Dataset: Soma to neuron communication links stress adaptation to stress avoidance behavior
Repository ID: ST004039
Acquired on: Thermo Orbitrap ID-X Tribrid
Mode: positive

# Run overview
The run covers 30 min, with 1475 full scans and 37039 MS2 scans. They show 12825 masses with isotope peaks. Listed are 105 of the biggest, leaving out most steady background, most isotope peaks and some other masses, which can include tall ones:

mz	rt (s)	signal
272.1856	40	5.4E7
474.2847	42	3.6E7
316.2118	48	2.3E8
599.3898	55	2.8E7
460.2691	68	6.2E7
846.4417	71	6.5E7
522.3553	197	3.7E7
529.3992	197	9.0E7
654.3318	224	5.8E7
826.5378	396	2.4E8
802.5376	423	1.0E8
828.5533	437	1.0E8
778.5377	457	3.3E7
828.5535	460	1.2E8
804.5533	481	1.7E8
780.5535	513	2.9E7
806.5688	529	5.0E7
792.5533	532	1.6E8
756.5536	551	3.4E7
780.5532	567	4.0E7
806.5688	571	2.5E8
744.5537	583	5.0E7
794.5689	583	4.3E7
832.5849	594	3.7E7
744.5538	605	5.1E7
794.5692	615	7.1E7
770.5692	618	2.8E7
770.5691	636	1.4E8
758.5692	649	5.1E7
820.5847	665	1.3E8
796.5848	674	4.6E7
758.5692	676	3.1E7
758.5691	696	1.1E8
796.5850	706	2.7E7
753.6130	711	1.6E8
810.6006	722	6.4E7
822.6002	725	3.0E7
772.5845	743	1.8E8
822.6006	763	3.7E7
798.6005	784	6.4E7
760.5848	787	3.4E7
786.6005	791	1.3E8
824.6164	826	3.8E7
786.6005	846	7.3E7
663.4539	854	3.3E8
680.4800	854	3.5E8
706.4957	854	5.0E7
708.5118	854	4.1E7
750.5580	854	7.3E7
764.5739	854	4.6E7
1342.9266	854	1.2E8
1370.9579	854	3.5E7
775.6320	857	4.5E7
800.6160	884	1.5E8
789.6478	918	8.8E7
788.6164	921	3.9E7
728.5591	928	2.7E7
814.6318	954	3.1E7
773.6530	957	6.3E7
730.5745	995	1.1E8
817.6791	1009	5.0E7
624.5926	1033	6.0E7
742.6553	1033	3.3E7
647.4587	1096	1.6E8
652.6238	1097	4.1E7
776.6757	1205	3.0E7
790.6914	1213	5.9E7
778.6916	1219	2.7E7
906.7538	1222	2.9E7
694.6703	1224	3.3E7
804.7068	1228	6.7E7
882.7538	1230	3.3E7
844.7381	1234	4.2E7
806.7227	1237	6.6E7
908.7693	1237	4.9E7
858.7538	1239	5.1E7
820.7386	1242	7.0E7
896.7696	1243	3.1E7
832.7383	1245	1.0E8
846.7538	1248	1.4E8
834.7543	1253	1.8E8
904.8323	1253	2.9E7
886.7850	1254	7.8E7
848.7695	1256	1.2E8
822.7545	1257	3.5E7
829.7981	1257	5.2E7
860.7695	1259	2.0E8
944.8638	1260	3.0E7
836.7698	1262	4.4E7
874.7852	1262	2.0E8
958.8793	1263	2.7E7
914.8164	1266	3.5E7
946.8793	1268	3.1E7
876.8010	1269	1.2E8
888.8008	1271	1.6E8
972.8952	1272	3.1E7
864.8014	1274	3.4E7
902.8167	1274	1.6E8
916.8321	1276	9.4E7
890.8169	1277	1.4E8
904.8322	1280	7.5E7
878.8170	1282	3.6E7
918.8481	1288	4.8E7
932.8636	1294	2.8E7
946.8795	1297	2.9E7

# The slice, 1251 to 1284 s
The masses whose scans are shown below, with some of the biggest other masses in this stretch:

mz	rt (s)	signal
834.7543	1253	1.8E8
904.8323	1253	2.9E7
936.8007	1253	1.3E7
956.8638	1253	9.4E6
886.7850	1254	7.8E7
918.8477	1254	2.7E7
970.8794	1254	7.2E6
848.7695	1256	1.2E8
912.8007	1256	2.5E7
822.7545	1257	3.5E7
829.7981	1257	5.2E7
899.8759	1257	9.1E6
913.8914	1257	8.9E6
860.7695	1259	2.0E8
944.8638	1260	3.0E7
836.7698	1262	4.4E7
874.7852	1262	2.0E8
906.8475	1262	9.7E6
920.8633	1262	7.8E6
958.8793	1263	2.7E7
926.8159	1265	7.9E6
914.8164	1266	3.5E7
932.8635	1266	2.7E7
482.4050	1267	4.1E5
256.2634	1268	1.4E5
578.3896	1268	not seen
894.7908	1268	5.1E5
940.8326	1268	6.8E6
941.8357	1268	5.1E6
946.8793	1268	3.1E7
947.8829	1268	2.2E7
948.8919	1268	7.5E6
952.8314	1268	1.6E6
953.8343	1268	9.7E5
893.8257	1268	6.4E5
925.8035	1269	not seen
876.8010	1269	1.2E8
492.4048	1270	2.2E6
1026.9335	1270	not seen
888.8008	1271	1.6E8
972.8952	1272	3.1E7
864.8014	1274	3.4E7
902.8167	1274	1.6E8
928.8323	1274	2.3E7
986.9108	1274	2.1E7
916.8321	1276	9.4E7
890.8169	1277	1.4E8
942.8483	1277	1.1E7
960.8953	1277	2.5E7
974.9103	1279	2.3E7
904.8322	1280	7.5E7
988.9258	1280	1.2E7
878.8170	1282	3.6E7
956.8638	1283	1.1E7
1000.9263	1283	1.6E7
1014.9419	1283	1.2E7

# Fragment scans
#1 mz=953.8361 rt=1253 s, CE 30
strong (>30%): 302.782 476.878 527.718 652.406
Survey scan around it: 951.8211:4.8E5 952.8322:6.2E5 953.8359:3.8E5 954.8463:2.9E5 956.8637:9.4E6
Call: Tentative composition C61H110NO6+. What was isolated is the M+1 isotope of that ion.

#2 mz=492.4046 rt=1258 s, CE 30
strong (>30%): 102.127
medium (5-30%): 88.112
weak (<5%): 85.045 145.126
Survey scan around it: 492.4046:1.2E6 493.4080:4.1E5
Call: Tentative composition C30H54NO4+.
Peaks:
- 102.127 = C6H16N+
- 88.112 = C5H14N+

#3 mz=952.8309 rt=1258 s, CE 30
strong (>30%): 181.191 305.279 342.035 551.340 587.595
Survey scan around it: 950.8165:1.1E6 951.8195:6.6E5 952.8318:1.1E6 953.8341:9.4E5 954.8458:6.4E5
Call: Ion formula C61H110NO6+; adduct and structure open. This scan alone may not settle the call. Much of the strong signal is not assigned to this ion.

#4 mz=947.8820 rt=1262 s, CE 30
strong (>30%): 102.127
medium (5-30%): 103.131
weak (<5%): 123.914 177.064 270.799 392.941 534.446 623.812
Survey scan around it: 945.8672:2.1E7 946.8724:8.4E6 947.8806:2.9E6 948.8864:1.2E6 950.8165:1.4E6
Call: Tentative composition C60H116NO6+. What was isolated is the M+1 isotope of that ion.

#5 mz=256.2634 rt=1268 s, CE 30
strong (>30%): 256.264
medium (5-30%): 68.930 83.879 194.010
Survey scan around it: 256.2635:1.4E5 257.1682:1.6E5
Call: Tentative composition C16H34NO+. Possibly formed in the source.

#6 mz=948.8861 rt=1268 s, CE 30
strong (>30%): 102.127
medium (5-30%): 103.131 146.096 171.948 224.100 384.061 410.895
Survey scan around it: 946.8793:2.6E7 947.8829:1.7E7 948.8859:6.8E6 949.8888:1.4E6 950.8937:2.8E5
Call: Tentative composition C60H116NO6+. What was isolated is the M+2 isotope of that ion.

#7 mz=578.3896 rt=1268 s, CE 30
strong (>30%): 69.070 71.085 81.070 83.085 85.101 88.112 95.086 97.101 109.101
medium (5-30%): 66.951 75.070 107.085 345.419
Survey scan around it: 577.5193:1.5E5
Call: Formula candidates: C29H56NO10+ 0.61. Under C29H56NO10+: fragment formulas: 109.101 C8H13+, 107.085 C8H11+, 97.101 C7H13+, 95.086 C7H11+, 85.101 C6H13+, 83.085 C6H11+, 81.070 C6H9+, 71.085 C5H11+, 69.070 C5H9+. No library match.

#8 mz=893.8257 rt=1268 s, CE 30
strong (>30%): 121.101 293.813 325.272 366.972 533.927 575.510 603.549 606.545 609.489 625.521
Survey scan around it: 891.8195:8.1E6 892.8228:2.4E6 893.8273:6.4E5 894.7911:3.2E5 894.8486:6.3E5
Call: Tentative composition C55H109N2O6+. This ion alone may not settle the call.

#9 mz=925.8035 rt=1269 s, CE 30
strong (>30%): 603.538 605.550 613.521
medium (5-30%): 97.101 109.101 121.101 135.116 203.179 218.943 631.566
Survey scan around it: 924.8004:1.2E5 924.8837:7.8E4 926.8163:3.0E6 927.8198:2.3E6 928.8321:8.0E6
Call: Tentative composition C59H106NO6+. What was isolated is the M+1 isotope of that ion.

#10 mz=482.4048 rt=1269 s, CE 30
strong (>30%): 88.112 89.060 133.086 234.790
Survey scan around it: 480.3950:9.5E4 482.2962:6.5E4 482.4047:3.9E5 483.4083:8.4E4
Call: Ion formula C25H56NO7+; adduct and structure open. Likely class: Organooxygen compounds. This scan alone may not settle the call.

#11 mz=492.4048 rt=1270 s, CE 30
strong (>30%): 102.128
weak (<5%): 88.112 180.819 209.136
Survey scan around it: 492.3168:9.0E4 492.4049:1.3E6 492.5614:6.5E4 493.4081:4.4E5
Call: Tentative composition C30H54NO4+.
Peaks:
- 102.128 = C6H16N+
- 88.112 = C5H14N+

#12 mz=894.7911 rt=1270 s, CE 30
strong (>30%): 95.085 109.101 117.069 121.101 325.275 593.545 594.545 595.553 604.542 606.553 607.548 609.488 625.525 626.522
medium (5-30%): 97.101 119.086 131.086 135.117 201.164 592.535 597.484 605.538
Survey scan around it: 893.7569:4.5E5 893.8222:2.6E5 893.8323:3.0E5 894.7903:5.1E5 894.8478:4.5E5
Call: Tentative composition C58H104NO5+.
Peaks:
- 609.488 = C40H65O4+
- 605.538 = C38H71NO4+•
- 604.542 = C39H72O4+•
- 594.545 = C37H72NO4+
- 325.275 = C23H35N+•
- 201.164 = C15H21+
- 135.117 = C10H15+
- 131.086 = C10H11+
- 121.101 = C9H13+
- 119.086 = C9H11+
- 117.069 = C9H9+
- 109.101 = C8H13+
- 97.101 = C7H13+
- 95.085 = C7H11+

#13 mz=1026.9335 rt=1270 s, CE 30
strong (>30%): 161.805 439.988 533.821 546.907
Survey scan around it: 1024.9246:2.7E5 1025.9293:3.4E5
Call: Tentative composition C66H122NO6+. What was isolated is the M+2 isotope of that ion.

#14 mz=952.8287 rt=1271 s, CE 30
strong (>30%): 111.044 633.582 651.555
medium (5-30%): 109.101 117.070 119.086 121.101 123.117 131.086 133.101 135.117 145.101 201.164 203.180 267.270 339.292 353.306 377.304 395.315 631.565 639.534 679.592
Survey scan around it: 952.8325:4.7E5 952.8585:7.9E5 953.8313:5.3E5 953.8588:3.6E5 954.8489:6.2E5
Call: Tentative composition C61H110NO6+. The spectrum may be mixed.
Peaks:
- 651.555 = C40H75O6+
- 639.534 = C42H71O4+
- 633.582 = C41H77O4+
- 631.565 = C41H75O4+
- 395.315 = C24H43O4+
- 377.304 = C24H41O3+
- 339.292 = C24H37N+•
- 203.180 = C15H23+
- 201.164 = C15H21+
- 145.101 = C11H13+
- 135.117 = C10H15+
- 133.101 = C10H13+
- 131.086 = C10H11+
- 123.117 = C9H15+
- 121.101 = C9H13+
- 119.086 = C9H11+
- 117.070 = C9H9+
- 111.044 = C6H7O2+
- 109.101 = C8H13+

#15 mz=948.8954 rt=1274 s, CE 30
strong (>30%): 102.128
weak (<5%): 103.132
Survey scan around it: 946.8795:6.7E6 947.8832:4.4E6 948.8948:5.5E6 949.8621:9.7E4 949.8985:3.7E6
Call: Ion formula C60H118NO6+; adduct and structure open. This scan alone may not settle the call.

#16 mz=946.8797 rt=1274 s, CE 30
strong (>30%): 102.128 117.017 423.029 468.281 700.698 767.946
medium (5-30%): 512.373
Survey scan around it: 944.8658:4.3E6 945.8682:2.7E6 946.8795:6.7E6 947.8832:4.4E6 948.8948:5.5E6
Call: Tentative composition C60H116NO6+.

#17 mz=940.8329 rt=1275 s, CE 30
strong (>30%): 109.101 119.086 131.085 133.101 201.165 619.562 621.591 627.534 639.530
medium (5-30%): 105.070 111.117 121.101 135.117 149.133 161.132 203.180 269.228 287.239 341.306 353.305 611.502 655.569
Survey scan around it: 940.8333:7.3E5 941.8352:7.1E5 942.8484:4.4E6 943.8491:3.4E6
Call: Level 3: TG 57:5 | C60H106O6 | [M+NH4]+.
Peaks:
- 627.534 = C41H71O4+
- 611.502 = C40H67O4+
- 353.305 = C22H41O3+
- 203.180 = C15H23+
- 161.132 = C12H17+
- 149.133 = C11H17+
- 135.117 = C10H15+
- 133.101 = C10H13+
- 131.085 = C10H11+
- 121.101 = C9H13+
- 119.086 = C9H11+
- 111.117 = C8H15+
- 109.101 = C8H13+
- 105.070 = C8H9+

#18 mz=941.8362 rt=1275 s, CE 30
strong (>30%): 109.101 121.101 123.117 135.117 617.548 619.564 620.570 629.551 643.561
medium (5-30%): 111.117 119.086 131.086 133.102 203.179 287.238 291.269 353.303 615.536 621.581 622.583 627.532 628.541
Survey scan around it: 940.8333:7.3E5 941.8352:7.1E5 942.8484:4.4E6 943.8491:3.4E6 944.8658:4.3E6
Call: Tentative composition C60H110NO6+.

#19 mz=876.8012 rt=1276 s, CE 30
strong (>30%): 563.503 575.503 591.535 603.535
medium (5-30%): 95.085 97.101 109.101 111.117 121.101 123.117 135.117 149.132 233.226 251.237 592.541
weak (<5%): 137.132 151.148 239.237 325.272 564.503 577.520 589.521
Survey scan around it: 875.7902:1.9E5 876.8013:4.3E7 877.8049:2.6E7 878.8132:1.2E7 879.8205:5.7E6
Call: Lipid: TG 52:2 (C55H102O6, [M+NH4]+). Only the total of carbons and double bonds is known.
Peaks:
- 603.535 = C39H71O4+
- 591.535 = C38H71O4+
- 575.503 = C37H67O4+
- 563.503 = C36H67O4+
- 251.237 = C17H31O+
- 233.226 = C17H29+
- 149.132 = C11H17+
- 137.132 = C10H17+
- 135.117 = C10H15+
- 123.117 = C9H15+
- 121.101 = C9H13+
- 111.117 = C8H15+
- 109.101 = C8H13+
- 97.101 = C7H13+
- 95.085 = C7H11+

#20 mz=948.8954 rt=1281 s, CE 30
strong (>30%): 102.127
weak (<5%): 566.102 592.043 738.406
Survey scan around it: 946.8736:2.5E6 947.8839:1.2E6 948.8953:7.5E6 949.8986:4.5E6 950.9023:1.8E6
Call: Ion formula C60H118NO6+; adduct and structure open.

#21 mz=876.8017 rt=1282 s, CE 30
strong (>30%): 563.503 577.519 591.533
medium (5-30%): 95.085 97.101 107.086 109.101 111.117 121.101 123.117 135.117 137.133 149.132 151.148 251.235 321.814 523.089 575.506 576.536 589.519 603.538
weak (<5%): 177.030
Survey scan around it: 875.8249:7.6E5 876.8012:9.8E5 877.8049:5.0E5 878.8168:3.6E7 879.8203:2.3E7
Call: Lipid: TG 52:2 (C55H102O6, [M+NH4]+).
Peaks:
- 591.533 = C38H71O4+
- 589.519 = C38H69O4+
- 577.519 = C37H69O4+
- 563.503 = C36H67O4+
- 151.148 = C11H19+
- 149.132 = C11H17+
- 137.133 = C10H17+
- 135.117 = C10H15+
- 123.117 = C9H15+
- 121.101 = C9H13+
- 111.117 = C8H15+
- 109.101 = C8H13+
- 107.086 = C8H11+
- 97.101 = C7H13+
- 95.085 = C7H11+

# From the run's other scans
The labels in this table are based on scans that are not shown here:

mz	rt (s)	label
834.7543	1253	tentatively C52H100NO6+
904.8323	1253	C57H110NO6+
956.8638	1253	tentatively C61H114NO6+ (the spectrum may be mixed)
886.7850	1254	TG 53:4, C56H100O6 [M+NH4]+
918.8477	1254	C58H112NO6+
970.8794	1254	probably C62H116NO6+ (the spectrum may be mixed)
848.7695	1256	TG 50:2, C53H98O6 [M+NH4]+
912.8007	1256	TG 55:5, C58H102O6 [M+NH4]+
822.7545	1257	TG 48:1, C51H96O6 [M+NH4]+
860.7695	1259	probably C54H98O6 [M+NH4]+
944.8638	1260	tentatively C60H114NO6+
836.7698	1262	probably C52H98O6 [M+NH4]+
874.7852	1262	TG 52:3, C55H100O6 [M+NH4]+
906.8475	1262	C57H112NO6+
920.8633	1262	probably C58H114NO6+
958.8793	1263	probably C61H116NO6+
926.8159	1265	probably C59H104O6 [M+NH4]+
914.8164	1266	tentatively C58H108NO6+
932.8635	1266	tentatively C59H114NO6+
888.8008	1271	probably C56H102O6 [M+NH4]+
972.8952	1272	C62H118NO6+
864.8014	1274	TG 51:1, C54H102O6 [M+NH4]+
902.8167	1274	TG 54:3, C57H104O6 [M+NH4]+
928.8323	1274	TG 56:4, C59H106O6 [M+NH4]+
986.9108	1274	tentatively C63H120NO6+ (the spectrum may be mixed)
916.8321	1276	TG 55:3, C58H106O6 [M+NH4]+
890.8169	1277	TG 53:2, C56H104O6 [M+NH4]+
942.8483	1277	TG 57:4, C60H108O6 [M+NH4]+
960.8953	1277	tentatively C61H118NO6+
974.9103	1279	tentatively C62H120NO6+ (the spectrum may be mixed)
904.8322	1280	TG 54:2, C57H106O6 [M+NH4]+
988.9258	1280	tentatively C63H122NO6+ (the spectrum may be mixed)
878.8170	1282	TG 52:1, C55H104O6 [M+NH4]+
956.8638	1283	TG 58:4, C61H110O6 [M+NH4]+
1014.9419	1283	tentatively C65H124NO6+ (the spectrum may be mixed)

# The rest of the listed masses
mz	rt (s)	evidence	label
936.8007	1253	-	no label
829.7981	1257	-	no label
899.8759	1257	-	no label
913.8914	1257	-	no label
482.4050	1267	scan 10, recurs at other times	probably C25H56NO7+ (perhaps background, or a peak's tail)
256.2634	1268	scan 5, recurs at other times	tentatively C16H34NO+ (perhaps background, or a peak's tail)
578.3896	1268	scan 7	no label
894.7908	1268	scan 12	tentatively C58H104NO5+
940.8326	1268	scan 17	TG 57:5, C60H106O6 [M+NH4]+
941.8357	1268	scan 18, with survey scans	probably an isotope peak of 940.8326
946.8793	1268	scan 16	tentatively C60H116NO6+
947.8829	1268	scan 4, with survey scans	probably an isotope peak of 946.8793
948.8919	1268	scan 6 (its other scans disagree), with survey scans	probably an isotope peak of 946.8793
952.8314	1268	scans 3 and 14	probably C61H110NO6+ (the spectrum may be mixed)
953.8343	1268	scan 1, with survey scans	probably an isotope peak of 952.8314
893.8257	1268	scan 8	tentatively C55H109N2O6+
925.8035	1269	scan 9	perhaps an isotope peak of C59H106NO6+ (not in the survey scan, so doubtful)
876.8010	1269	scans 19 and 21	TG 52:2, C55H102O6 [M+NH4]+
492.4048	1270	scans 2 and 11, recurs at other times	tentatively C30H54NO4+ (perhaps background, or a peak's tail)
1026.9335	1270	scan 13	perhaps an isotope peak of C66H122NO6+ (not in the survey scan, so doubtful)
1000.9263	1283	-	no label